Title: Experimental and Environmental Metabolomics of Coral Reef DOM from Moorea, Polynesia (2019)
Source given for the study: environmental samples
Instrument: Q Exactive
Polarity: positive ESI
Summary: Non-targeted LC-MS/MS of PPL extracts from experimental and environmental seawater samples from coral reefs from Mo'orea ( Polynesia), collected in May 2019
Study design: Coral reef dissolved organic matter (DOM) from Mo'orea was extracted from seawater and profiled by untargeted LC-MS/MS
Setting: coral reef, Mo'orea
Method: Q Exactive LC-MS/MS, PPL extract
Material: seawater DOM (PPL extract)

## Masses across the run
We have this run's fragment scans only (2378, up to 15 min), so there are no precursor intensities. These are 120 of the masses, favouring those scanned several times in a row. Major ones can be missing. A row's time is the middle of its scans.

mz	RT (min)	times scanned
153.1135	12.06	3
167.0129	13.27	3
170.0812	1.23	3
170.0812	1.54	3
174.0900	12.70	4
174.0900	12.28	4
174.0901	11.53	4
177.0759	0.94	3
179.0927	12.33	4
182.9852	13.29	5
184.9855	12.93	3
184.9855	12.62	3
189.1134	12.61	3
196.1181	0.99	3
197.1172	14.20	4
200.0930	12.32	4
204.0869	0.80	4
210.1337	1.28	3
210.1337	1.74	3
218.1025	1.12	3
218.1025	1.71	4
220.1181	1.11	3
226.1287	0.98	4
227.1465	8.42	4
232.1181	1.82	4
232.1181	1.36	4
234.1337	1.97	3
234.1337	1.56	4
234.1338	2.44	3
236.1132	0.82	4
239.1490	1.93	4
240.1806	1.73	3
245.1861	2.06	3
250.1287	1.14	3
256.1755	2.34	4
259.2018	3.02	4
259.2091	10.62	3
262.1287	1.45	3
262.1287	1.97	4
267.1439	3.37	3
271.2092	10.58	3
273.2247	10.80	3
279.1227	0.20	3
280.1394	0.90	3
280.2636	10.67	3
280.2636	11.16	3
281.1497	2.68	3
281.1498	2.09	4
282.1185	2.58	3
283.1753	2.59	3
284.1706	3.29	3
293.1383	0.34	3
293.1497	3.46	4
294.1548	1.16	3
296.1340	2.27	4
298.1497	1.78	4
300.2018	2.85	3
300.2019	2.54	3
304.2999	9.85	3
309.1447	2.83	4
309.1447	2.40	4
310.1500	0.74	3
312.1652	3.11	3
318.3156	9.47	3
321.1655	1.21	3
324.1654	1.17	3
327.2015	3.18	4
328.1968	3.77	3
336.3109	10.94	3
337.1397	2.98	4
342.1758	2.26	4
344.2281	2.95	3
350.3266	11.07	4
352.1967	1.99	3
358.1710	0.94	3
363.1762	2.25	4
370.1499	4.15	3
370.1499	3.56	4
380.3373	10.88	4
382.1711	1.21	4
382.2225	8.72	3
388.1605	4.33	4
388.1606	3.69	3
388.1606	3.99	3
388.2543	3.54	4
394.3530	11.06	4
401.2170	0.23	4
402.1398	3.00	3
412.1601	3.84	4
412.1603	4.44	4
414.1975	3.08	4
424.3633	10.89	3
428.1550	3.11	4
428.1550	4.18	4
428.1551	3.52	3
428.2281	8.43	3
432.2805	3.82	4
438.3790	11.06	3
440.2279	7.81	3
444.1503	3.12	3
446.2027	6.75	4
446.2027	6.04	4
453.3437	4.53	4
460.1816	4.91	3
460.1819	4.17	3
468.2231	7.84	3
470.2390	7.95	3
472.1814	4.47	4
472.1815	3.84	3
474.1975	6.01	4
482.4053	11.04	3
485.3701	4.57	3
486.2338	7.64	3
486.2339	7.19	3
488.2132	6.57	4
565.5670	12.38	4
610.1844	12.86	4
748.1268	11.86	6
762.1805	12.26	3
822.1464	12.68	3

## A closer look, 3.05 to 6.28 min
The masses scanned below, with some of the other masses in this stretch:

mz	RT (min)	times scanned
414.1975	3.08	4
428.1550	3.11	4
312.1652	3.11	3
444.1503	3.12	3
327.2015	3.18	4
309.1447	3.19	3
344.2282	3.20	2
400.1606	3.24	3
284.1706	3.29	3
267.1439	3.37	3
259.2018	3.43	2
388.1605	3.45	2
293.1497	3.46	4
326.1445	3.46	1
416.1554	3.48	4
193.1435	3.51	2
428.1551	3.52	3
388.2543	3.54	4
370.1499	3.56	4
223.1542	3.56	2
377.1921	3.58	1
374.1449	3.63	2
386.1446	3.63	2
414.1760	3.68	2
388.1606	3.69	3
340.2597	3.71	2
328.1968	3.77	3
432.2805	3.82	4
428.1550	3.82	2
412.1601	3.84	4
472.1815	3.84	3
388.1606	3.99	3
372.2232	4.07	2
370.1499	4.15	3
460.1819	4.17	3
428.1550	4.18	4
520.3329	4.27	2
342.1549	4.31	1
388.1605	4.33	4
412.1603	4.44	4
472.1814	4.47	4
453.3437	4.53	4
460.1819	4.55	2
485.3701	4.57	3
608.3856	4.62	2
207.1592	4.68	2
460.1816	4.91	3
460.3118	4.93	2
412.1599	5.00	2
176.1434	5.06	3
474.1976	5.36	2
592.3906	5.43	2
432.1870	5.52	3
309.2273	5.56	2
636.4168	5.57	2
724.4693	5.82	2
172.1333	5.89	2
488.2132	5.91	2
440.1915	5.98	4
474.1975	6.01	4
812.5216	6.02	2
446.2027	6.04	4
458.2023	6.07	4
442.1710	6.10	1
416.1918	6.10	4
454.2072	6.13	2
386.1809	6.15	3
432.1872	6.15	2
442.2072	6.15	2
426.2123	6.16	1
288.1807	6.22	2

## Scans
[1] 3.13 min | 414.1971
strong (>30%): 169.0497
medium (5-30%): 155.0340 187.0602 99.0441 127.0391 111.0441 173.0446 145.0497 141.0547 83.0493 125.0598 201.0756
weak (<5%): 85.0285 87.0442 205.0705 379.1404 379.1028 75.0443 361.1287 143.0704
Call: Likely formula C16H28O11 ([M+NH4]+, ion C16H32NO11+). Likely class: Organooxygen compounds.
Peak formulas, by exact mass: 83.0493 C5H7O+; 85.0285 C4H5O2+; 87.0442 C4H7O2+; 99.0441 C5H7O2+; 111.0441 C6H7O2+; 125.0598 C7H9O2+; 127.0391 C6H7O3+; 141.0547 C7H9O3+; 145.0497 C6H9O4+; 155.0340 C7H7O4+; 169.0497 C8H9O4+; 173.0446 C7H9O5+; 187.0602 C8H11O5+; 201.0756 C9H13O5+; 205.0705 C8H13O6+

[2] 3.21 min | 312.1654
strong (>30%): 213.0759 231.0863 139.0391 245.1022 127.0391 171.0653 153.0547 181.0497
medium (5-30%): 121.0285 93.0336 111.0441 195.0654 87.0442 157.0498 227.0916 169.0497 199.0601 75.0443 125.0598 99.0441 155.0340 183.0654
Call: Likely formula C12H22O8 ([M+NH4]+, ion C12H26NO8+).
Peak formulas, by exact mass: 75.0443 C3H7O2+; 87.0442 C4H7O2+; 93.0336 C6H5O+; 99.0441 C5H7O2+; 111.0441 C6H7O2+; 121.0285 C7H5O2+; 125.0598 C7H9O2+; 127.0391 C6H7O3+; 139.0391 C7H7O3+; 153.0547 C8H9O3+; 155.0340 C7H7O4+; 157.0498 C7H9O4+; 169.0497 C8H9O4+; 171.0653 C8H11O4+; 181.0497 C9H9O4+; 183.0654 C9H11O4+; 195.0654 C10H11O4+; 199.0601 C9H11O5+; 213.0759 C10H13O5+; 227.0916 C11H15O5+; 231.0863 C10H15O6+; 245.1022 C11H17O6+

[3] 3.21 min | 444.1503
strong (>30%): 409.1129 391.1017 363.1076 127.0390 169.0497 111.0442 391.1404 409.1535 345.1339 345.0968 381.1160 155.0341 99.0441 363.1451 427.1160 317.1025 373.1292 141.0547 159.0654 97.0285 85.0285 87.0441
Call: Likely formula C19H22O11 ([M+NH4]+, ion C19H26NO11+).
Peak formulas, by exact mass: 85.0285 C4H5O2+; 87.0441 C4H7O2+; 97.0285 C5H5O2+; 99.0441 C5H7O2+; 111.0442 C6H7O2+; 127.0390 C6H7O3+; 141.0547 C7H9O3+; 155.0341 C7H7O4+; 159.0654 C7H11O4+; 169.0497 C8H9O4+; 317.1025 C17H17O6+; 345.0968 C18H17O7+; 363.1076 C18H19O8+; 391.1017 C19H19O9+ (loss of 2 H2O + NH3); 409.1129 C19H21O10+ (loss of H2O + NH3)

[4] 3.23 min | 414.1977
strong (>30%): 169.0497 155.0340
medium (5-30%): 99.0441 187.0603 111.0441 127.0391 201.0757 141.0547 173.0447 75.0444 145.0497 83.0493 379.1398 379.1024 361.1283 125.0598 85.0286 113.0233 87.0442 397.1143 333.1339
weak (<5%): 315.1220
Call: Likely formula C16H28O11 ([M+NH4]+, ion C16H32NO11+).
Peak formulas, by exact mass: 75.0444 C3H7O2+; 83.0493 C5H7O+; 85.0286 C4H5O2+; 87.0442 C4H7O2+; 99.0441 C5H7O2+; 111.0441 C6H7O2+; 113.0233 C5H5O3+; 125.0598 C7H9O2+; 127.0391 C6H7O3+; 141.0547 C7H9O3+; 145.0497 C6H9O4+; 155.0340 C7H7O4+; 169.0497 C8H9O4+; 173.0447 C7H9O5+; 187.0603 C8H11O5+; 201.0757 C9H13O5+

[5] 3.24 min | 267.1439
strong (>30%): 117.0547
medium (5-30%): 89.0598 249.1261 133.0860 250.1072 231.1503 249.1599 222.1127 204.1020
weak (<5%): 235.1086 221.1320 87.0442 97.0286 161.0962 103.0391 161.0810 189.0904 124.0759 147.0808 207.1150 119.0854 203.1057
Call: Likely formula C11H22O7 ([M+H]+, ion C11H23O7+).
Peak formulas, by exact mass: 87.0442 C4H7O2+; 89.0598 C4H9O2+; 97.0286 C5H5O2+; 117.0547 C5H9O3+; 133.0860 C6H13O3+

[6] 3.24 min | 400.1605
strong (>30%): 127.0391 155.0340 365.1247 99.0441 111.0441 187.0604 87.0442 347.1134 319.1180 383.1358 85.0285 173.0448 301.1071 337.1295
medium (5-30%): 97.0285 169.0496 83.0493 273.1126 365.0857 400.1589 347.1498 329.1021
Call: Likely formula C18H22O9 ([M+NH4]+, ion C18H26NO9+).
Peak formulas, by exact mass: 83.0493 C5H7O+; 85.0285 C4H5O2+; 87.0442 C4H7O2+; 97.0285 C5H5O2+; 99.0441 C5H7O2+; 111.0441 C6H7O2+; 127.0391 C6H7O3+; 155.0340 C7H7O4+; 169.0496 C8H9O4+; 173.0448 C7H9O5+; 187.0604 C8H11O5+; 273.1126 C16H17O4+; 301.1071 C17H17O5+; 319.1180 C17H19O6+; 329.1021 C18H17O6+; 347.1134 C18H19O7+ (loss of 2 H2O + NH3); 400.1589 precursor

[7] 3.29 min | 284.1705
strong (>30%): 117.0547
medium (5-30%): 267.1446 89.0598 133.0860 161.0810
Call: Appears at about the same time as scan 5, and the two masses fit one molecule, C11H22O7, as [M+H]+ there and [M+NH4]+ here. [M+NH4]+ of C11H22O7; best candidate, uncertain: COC(=O)COCCOCCOCCOCCO. Likely class: Carboxylic acids and derivatives.
Peak formulas, by exact mass: 89.0598 C4H9O2+; 117.0547 C5H9O3+; 133.0860 C6H13O3+; 267.1446 C11H23O7+ (loss of NH3)
Candidates for C11H22O7 [M+NH4]+, with the chance of each: COC(=O)COCCOCCOCCOCCO, p=0.69; other, p=0.31

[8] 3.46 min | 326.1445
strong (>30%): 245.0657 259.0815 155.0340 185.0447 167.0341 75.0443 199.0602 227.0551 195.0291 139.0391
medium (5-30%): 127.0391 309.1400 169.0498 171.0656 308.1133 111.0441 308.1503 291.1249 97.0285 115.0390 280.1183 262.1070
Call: Likely formula C12H20O9 ([M+NH4]+, ion C12H24NO9+).
Peak formulas, by exact mass: 75.0443 C3H7O2+; 97.0285 C5H5O2+; 111.0441 C6H7O2+; 115.0390 C5H7O3+; 127.0391 C6H7O3+; 139.0391 C7H7O3+; 155.0340 C7H7O4+; 167.0341 C8H7O4+; 169.0498 C8H9O4+; 171.0656 C8H11O4+; 195.0291 C9H7O5+; 199.0602 C9H11O5+; 227.0551 C10H11O6+; 245.0657 C10H13O7+; 259.0815 C11H15O7+

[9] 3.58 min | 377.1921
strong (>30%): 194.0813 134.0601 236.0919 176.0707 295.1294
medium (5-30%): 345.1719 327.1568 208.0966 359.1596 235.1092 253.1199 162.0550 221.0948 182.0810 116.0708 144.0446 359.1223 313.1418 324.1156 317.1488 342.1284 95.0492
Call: Likely formula C16H28N2O8 ([M+H]+, ion C16H29N2O8+).
Peak formulas, by exact mass: 95.0492 C6H7O+; 116.0708 C5H10NO2+; 134.0601 C8H8NO+; 144.0446 C9H6NO+; 162.0550 C9H8NO2+; 176.0707 C10H10NO2+; 182.0810 C9H12NO3+; 194.0813 C10H12NO3+; 295.1294 C14H19N2O5+

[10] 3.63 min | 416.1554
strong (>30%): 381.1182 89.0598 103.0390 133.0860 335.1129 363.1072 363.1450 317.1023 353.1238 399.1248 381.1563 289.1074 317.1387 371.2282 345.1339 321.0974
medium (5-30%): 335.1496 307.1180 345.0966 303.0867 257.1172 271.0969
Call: Likely formula C18H22O10 ([M+NH4]+, ion C18H26NO10+).
Peak formulas, by exact mass: 89.0598 C4H9O2+; 103.0390 C4H7O3+; 133.0860 C6H13O3+; 257.1172 C16H17O3+; 271.0969 C16H15O4+; 289.1074 C16H17O5+; 303.0867 C16H15O6+; 307.1180 C16H19O6+; 317.1023 C17H17O6+; 321.0974 C16H17O7+; 335.1129 C17H19O7+; 345.0966 C18H17O7+; 353.1238 C17H21O8+ (loss of CH5NO2); 363.1072 C18H19O8+ (loss of 2 H2O + NH3); 381.1182 C18H21O9+ (loss of H2O + NH3)

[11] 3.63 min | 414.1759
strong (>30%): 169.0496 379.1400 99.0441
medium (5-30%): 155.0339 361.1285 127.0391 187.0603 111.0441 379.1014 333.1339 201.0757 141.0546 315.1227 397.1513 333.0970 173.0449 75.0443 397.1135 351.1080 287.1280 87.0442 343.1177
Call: Likely formula C19H24O9 ([M+NH4]+, ion C19H28NO9+).
Peak formulas, by exact mass: 75.0443 C3H7O2+; 87.0442 C4H7O2+; 99.0441 C5H7O2+; 111.0441 C6H7O2+; 127.0391 C6H7O3+; 141.0546 C7H9O3+; 155.0339 C7H7O4+; 169.0496 C8H9O4+; 173.0449 C7H9O5+; 187.0603 C8H11O5+; 201.0757 C9H13O5+; 287.1280 C17H19O4+; 315.1227 C18H19O5+; 333.0970 C17H17O7+; 333.1339 C18H21O6+; 343.1177 C19H19O6+; 351.1080 C17H19O8+; 361.1285 C19H21O7+ (loss of 2 H2O + NH3); 379.1400 C19H23O8+ (loss of H2O + NH3)

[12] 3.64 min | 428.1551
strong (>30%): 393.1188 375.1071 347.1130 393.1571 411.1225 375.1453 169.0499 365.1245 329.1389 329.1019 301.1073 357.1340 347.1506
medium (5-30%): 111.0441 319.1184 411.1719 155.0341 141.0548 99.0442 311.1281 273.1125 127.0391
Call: Likely formula C19H22O10 ([M+NH4]+, ion C19H26NO10+).
Peak formulas, by exact mass: 99.0442 C5H7O2+; 111.0441 C6H7O2+; 127.0391 C6H7O3+; 141.0548 C7H9O3+; 155.0341 C7H7O4+; 169.0499 C8H9O4+; 273.1125 C16H17O4+; 301.1073 C17H17O5+; 319.1184 C17H19O6+; 329.1019 C18H17O6+; 347.1130 C18H19O7+; 365.1245 C18H21O8+ (loss of CH5NO2); 375.1071 C19H19O8+ (loss of 2 H2O + NH3); 393.1188 C19H21O9+ (loss of H2O + NH3)

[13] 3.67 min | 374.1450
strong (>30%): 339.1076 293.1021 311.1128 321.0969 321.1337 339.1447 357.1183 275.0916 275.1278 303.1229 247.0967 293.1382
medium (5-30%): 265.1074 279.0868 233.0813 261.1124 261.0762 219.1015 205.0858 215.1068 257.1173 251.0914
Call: Likely formula C16H20O9 ([M+NH4]+, ion C16H24NO9+).
Peak formulas, by exact mass: 205.0858 C12H13O3+; 215.1068 C14H15O2+; 219.1015 C13H15O3+; 233.0813 C13H13O4+; 247.0967 C14H15O4+; 251.0914 C13H15O5+; 261.0762 C14H13O5+; 261.1124 C15H17O4+; 265.1074 C14H17O5+; 275.0916 C15H15O5+; 279.0868 C14H15O6+; 293.1021 C15H17O6+; 311.1128 C15H19O7+ (loss of CH5NO2); 321.0969 C16H17O7+ (loss of 2 H2O + NH3); 339.1076 C16H19O8+ (loss of H2O + NH3); 357.1183 C16H21O9+ (loss of NH3)

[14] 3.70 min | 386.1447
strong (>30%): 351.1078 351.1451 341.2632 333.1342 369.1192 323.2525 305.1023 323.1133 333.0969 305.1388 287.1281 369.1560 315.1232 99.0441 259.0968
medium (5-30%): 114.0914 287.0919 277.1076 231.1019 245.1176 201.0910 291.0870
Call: Ion formula C17H24NO9+; adduct and structure open.
Peak formulas, by exact mass: 99.0441 C5H7O2+; 201.0910 C13H13O2+; 231.1019 C14H15O3+; 245.1176 C15H17O3+; 259.0968 C15H15O4+; 277.1076 C15H17O5+; 287.0919 C16H15O5+; 291.0870 C15H15O6+; 305.1023 C16H17O6+; 323.1133 C16H19O7+ (loss of CH5NO2); 333.0969 C17H17O7+ (loss of 2 H2O + NH3); 351.1078 C17H19O8+ (loss of H2O + NH3); 369.1192 C17H21O9+ (loss of NH3)

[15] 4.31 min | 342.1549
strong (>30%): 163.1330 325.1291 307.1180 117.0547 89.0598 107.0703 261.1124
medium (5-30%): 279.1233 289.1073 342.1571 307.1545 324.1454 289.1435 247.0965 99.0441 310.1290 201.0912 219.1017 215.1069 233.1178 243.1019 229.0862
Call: Ion formula C16H24NO7+; adduct and structure open.
Peak formulas, by exact mass: 89.0598 C4H9O2+; 99.0441 C5H7O2+; 107.0703 C4H11O3+; 117.0547 C5H9O3+; 163.1330 C8H19O3+; 201.0912 C13H13O2+; 215.1069 C14H15O2+; 219.1017 C13H15O3+; 229.0862 C14H13O3+; 233.1178 C14H17O3+; 243.1019 C15H15O3+; 247.0965 C14H15O4+; 261.1124 C15H17O4+; 279.1233 C15H19O5+ (loss of CH5NO2); 289.1073 C16H17O5+ (loss of 2 H2O + NH3); 307.1180 C16H19O6+ (loss of H2O + NH3); 310.1290 C15H20NO6+ (loss of CH4O); 325.1291 C16H21O7+ (loss of NH3); 342.1571 precursor

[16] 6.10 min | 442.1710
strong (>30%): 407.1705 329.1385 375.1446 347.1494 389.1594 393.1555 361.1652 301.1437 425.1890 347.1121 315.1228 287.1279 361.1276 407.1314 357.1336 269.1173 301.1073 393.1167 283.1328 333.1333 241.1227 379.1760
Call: Likely formula C20H24O10 ([M+NH4]+, ion C20H28NO10+).
Peak formulas, by exact mass: 241.1227 C16H17O2+; 269.1173 C17H17O3+; 283.1328 C18H19O3+; 287.1279 C17H19O4+; 301.1073 C17H17O5+; 301.1437 C18H21O4+; 315.1228 C18H19O5+; 329.1385 C19H21O5+; 333.1333 C18H21O6+; 347.1121 C18H19O7+; 347.1494 C19H23O6+ (loss of CH5NO4); 361.1276 C19H21O7+

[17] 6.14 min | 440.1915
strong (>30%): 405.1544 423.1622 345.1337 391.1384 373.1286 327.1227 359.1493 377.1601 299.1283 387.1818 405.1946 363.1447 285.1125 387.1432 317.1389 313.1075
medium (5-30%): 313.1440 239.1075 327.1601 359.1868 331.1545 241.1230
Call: Likely formula C21H26O9 ([M+NH4]+, ion C21H30NO9+).
Peak formulas, by exact mass: 239.1075 C16H15O2+; 241.1230 C16H17O2+; 299.1283 C18H19O4+; 313.1075 C18H17O5+; 313.1440 C19H21O4+; 317.1389 C18H21O5+; 327.1227 C19H19O5+; 327.1601 C20H23O4+; 331.1545 C19H23O5+; 345.1337 C19H21O6+; 359.1493 C20H23O6+; 363.1447 C19H23O7+ (loss of C2H7NO2); 373.1286 C20H21O7+; 377.1601 C20H25O7+ (loss of CH5NO2); 387.1432 C21H23O7+ (loss of 2 H2O + NH3); 391.1384 C20H23O8+; 405.1544 C21H25O8+ (loss of H2O + NH3)

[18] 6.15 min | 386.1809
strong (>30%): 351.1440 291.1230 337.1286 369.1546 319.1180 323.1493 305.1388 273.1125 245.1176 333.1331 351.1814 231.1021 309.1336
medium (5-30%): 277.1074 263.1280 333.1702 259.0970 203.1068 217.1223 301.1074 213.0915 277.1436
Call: Likely formula C18H24O8 ([M+NH4]+, ion C18H28NO8+).
Peak formulas, by exact mass: 203.1068 C13H15O2+; 217.1223 C14H17O2+; 245.1176 C15H17O3+; 259.0970 C15H15O4+; 263.1280 C15H19O4+; 273.1125 C16H17O4+; 277.1074 C15H17O5+; 277.1436 C16H21O4+; 291.1230 C16H19O5+; 301.1074 C17H17O5+; 305.1388 C17H21O5+; 309.1336 C16H21O6+ (loss of C2H7NO2); 319.1180 C17H19O6+; 323.1493 C17H23O6+ (loss of CH5NO2); 333.1331 C18H21O6+ (loss of 2 H2O + NH3); 337.1286 C17H21O7+; 351.1440 C18H23O7+ (loss of H2O + NH3); 369.1546 C18H25O8+ (loss of NH3)

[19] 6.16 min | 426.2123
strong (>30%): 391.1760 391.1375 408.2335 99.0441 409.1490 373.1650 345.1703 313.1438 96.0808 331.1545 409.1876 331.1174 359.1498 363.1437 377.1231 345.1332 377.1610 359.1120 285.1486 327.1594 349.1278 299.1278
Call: Ion formula C21H32NO8+; adduct and structure open.
Peak formulas, by exact mass: 99.0441 C5H7O2+; 285.1486 C18H21O3+; 299.1278 C18H19O4+; 313.1438 C19H21O4+; 327.1594 C20H23O4+; 331.1174 C18H19O6+; 331.1545 C19H23O5+; 345.1332 C19H21O6+; 345.1703 C20H25O5+; 349.1278 C18H21O7+; 359.1498 C20H23O6+; 363.1437 C19H23O7+; 373.1650 C21H25O6+ (loss of 2 H2O + NH3); 391.1760 C21H27O7+ (loss of H2O + NH3)

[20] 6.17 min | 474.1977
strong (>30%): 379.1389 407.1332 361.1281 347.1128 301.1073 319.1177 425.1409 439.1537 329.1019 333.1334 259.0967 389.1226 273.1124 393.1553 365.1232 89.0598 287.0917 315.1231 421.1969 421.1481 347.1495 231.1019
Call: Likely formula C21H28O11 ([M+NH4]+, ion C21H32NO11+).
Peak formulas, by exact mass: 89.0598 C4H9O2+; 231.1019 C14H15O3+; 259.0967 C15H15O4+; 315.1231 C18H19O5+; 329.1019 C18H17O6+; 333.1334 C18H21O6+; 347.1128 C18H19O7+; 347.1495 C19H23O6+; 361.1281 C19H21O7+; 365.1232 C18H21O8+; 379.1389 C19H23O8+; 389.1226 C20H21O8+; 393.1553 C20H25O8+; 407.1332 C20H23O9+

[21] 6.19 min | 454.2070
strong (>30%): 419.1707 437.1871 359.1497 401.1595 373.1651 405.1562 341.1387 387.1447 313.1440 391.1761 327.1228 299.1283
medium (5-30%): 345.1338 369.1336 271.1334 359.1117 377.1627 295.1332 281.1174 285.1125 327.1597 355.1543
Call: Likely formula C22H28O9 ([M+NH4]+, ion C22H32NO9+).
Peak formulas, by exact mass: 271.1334 C17H19O3+; 295.1332 C19H19O3+; 313.1440 C19H21O4+; 327.1228 C19H19O5+; 327.1597 C20H23O4+; 341.1387 C20H21O5+; 345.1338 C19H21O6+; 355.1543 C21H23O5+; 359.1497 C20H23O6+; 369.1336 C21H21O6+; 373.1651 C21H25O6+; 387.1447 C21H23O7+; 391.1761 C21H27O7+ (loss of CH5NO2); 401.1595 C22H25O7+ (loss of 2 H2O + NH3); 419.1707 C22H27O8+ (loss of H2O + NH3)

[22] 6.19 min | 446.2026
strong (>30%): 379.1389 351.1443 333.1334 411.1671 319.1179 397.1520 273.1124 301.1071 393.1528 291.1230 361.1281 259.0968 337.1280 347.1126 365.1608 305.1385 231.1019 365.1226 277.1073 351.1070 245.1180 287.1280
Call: Likely formula C20H28O10 ([M+NH4]+, ion C20H32NO10+).
Peak formulas, by exact mass: 231.1019 C14H15O3+; 245.1180 C15H17O3+; 287.1280 C17H19O4+; 301.1071 C17H17O5+; 305.1385 C17H21O5+; 319.1179 C17H19O6+; 333.1334 C18H21O6+; 337.1280 C17H21O7+; 347.1126 C18H19O7+; 351.1070 C17H19O8+; 351.1443 C18H23O7+; 361.1281 C19H21O7+; 365.1226 C18H21O8+; 365.1608 C19H25O7+; 379.1389 C19H23O8+

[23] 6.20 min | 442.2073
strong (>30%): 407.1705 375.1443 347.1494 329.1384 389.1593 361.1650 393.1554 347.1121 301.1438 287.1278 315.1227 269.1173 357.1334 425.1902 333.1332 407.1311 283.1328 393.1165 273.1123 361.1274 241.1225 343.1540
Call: Likely formula C21H28O9 ([M+NH4]+, ion C21H32NO9+).
Peak formulas, by exact mass: 241.1225 C16H17O2+; 283.1328 C18H19O3+; 301.1438 C18H21O4+; 315.1227 C18H19O5+; 329.1384 C19H21O5+; 333.1332 C18H21O6+; 343.1540 C20H23O5+; 347.1121 C18H19O7+; 347.1494 C19H23O6+; 357.1334 C20H21O6+; 361.1274 C19H21O7+; 361.1650 C20H25O6+; 375.1443 C20H23O7+; 389.1593 C21H25O7+ (loss of 2 H2O + NH3); 393.1554 C20H25O8+; 407.1705 C21H27O8+ (loss of H2O + NH3)

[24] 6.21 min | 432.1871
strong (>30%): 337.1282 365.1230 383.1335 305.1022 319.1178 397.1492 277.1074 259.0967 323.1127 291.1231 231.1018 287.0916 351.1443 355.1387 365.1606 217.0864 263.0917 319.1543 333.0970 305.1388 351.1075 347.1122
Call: Likely formula C19H26O10 ([M+NH4]+, ion C19H30NO10+).
Peak formulas, by exact mass: 217.0864 C13H13O3+; 231.1018 C14H15O3+; 287.0916 C16H15O5+; 291.1231 C16H19O5+; 305.1022 C16H17O6+; 305.1388 C17H21O5+; 319.1178 C17H19O6+; 319.1543 C18H23O5+; 323.1127 C16H19O7+; 333.0970 C17H17O7+; 337.1282 C17H21O7+; 347.1122 C18H19O7+; 351.1075 C17H19O8+; 351.1443 C18H23O7+; 355.1387 C17H23O8+ (loss of C2H7NO2); 365.1230 C18H21O8+; 383.1335 C18H23O9+; 397.1492 C19H25O9+ (loss of H2O + NH3)

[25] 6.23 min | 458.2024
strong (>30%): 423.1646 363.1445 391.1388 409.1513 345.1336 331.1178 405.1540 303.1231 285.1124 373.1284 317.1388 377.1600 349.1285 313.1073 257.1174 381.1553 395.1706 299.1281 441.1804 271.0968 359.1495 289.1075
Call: Likely formula C21H28O10 ([M+NH4]+, ion C21H32NO10+).
Peak formulas, by exact mass: 299.1281 C18H19O4+; 313.1073 C18H17O5+; 317.1388 C18H21O5+; 331.1178 C18H19O6+; 345.1336 C19H21O6+; 349.1285 C18H21O7+; 359.1495 C20H23O6+; 363.1445 C19H23O7+; 373.1284 C20H21O7+; 377.1600 C20H25O7+; 381.1553 C19H25O8+ (loss of C2H7NO2); 391.1388 C20H23O8+; 395.1706 C20H27O8+ (loss of CH5NO2); 405.1540 C21H25O8+ (loss of 2 H2O + NH3); 423.1646 C21H27O9+ (loss of H2O + NH3)

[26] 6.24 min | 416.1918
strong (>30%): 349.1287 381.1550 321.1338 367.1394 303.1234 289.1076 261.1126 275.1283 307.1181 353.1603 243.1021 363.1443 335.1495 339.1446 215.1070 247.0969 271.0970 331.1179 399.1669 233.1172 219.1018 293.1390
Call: Likely formula C19H26O9 ([M+NH4]+, ion C19H30NO9+).
Peak formulas, by exact mass: 215.1070 C14H15O2+; 219.1018 C13H15O3+; 233.1172 C14H17O3+; 271.0970 C16H15O4+; 275.1283 C16H19O4+; 289.1076 C16H17O5+; 293.1390 C16H21O5+; 303.1234 C17H19O5+; 307.1181 C16H19O6+; 321.1338 C17H21O6+; 331.1179 C18H19O6+; 335.1495 C18H23O6+; 339.1446 C17H23O7+ (loss of C2H7NO2); 349.1287 C18H21O7+; 353.1603 C18H25O7+ (loss of CH5NO2); 363.1443 C19H23O7+ (loss of 2 H2O + NH3); 367.1394 C18H23O8+; 381.1550 C19H25O8+ (loss of H2O + NH3)

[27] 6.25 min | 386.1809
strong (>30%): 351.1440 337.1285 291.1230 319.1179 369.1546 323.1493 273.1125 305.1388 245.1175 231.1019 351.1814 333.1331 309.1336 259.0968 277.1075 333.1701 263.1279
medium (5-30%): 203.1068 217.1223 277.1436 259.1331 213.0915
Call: Likely formula C18H24O8 ([M+NH4]+, ion C18H28NO8+).
Peak formulas, by exact mass: 203.1068 C13H15O2+; 217.1223 C14H17O2+; 245.1175 C15H17O3+; 259.0968 C15H15O4+; 259.1331 C16H19O3+; 263.1279 C15H19O4+; 273.1125 C16H17O4+; 277.1075 C15H17O5+; 277.1436 C16H21O4+; 291.1230 C16H19O5+; 305.1388 C17H21O5+; 309.1336 C16H21O6+ (loss of C2H7NO2); 319.1179 C17H19O6+; 323.1493 C17H23O6+ (loss of CH5NO2); 333.1331 C18H21O6+ (loss of 2 H2O + NH3); 337.1285 C17H21O7+; 351.1440 C18H23O7+ (loss of H2O + NH3); 369.1546 C18H25O8+ (loss of NH3)

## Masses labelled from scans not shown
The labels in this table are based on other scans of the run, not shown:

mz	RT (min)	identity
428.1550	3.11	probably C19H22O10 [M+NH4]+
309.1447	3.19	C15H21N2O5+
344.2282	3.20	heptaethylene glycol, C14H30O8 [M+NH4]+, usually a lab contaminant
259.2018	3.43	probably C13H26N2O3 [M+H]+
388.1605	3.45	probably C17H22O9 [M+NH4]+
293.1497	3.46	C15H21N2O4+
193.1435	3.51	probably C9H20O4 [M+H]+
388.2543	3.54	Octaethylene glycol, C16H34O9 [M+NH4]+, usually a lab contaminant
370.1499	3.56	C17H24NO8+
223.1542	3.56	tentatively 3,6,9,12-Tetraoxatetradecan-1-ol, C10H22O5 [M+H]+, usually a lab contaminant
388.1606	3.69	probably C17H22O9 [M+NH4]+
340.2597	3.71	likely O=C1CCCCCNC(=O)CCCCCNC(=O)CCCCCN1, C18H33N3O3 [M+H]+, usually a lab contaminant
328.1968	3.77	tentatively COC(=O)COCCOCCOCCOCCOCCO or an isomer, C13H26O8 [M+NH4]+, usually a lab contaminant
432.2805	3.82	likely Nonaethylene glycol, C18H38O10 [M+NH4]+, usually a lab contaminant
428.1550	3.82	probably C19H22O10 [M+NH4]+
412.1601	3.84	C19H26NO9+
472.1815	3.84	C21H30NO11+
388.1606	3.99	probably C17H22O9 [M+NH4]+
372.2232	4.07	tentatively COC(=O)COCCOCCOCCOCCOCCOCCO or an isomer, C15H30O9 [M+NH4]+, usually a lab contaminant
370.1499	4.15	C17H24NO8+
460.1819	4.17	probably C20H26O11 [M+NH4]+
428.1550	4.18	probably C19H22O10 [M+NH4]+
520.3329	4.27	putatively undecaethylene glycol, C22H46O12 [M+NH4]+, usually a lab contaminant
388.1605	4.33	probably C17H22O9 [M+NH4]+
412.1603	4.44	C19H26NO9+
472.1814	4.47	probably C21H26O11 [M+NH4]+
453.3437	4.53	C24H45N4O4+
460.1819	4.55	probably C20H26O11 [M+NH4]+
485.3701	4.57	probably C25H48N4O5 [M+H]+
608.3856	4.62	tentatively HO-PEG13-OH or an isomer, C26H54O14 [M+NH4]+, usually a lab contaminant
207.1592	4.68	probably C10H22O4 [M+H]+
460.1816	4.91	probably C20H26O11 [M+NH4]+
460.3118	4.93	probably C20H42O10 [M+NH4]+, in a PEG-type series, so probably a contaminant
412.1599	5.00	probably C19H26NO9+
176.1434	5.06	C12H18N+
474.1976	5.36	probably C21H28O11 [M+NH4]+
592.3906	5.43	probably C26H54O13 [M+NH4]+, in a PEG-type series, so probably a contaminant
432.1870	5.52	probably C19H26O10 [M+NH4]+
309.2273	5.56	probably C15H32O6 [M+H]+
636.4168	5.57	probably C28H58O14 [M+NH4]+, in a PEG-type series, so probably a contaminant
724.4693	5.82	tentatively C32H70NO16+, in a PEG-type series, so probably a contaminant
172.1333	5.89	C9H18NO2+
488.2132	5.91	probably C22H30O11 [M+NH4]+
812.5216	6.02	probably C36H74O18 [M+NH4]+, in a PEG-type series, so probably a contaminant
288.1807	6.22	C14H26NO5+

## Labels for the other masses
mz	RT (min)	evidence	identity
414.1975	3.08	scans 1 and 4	probably C16H28O11 [M+NH4]+
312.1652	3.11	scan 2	probably C12H22O8 [M+NH4]+
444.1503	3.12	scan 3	probably C19H22O11 [M+NH4]+
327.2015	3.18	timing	probably [M+H]+ of the molecule that gives 344.2282 (heptaethylene glycol), usually a lab contaminant
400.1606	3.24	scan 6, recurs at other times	probably C18H22O9 [M+NH4]+ (perhaps background, or a peak's tail)
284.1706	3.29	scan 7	tentatively COC(=O)COCCOCCOCCOCCO, C11H22O7 [M+NH4]+, usually a lab contaminant
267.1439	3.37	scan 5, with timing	probably [M+H]+ of the molecule that gives 284.1706 (tentatively COC(=O)COCCOCCOCCOCCO), usually a lab contaminant
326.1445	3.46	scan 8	probably C12H20O9 [M+NH4]+
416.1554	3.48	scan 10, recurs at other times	probably C18H22O10 [M+NH4]+ (perhaps background, or a peak's tail)
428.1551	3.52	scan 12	probably C19H22O10 [M+NH4]+
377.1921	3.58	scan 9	probably C16H28N2O8 [M+H]+
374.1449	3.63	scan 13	probably C16H20O9 [M+NH4]+
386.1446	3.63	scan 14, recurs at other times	C17H24NO9+ (perhaps background, or a peak's tail)
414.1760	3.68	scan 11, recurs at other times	probably C19H24O9 [M+NH4]+ (perhaps background, or a peak's tail)
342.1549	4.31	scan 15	C16H24NO7+
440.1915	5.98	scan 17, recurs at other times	probably C21H26O9 [M+NH4]+ (perhaps background, or a peak's tail)
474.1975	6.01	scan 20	probably C21H28O11 [M+NH4]+
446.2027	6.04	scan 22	probably C20H28O10 [M+NH4]+
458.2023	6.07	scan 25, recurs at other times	probably C21H28O10 [M+NH4]+ (perhaps background, or a peak's tail)
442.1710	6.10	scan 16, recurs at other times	probably C20H24O10 [M+NH4]+ (perhaps background, or a peak's tail)
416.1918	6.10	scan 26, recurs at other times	probably C19H26O9 [M+NH4]+ (perhaps background, or a peak's tail)
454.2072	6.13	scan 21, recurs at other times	probably C22H28O9 [M+NH4]+ (perhaps background, or a peak's tail)
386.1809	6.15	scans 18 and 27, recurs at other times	probably C18H24O8 [M+NH4]+ (perhaps background, or a peak's tail)
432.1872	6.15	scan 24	probably C19H26O10 [M+NH4]+
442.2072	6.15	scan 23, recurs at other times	probably C21H28O9 [M+NH4]+ (perhaps background, or a peak's tail)
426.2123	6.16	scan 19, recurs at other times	C21H32NO8+ (perhaps background, or a peak's tail)

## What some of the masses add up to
- At 3.20 min, 2 masses probably come from one molecule, heptaethylene glycol (C14H30O8), usually a lab contaminant: 344.2282 [M+NH4]+ and 327.2015 [M+H]+.
- At 3.29 min, 2 masses probably come from one molecule, tentatively COC(=O)COCCOCCOCCOCCO (C11H22O7), usually a lab contaminant: 284.1706 [M+NH4]+ and 267.1439 [M+H]+.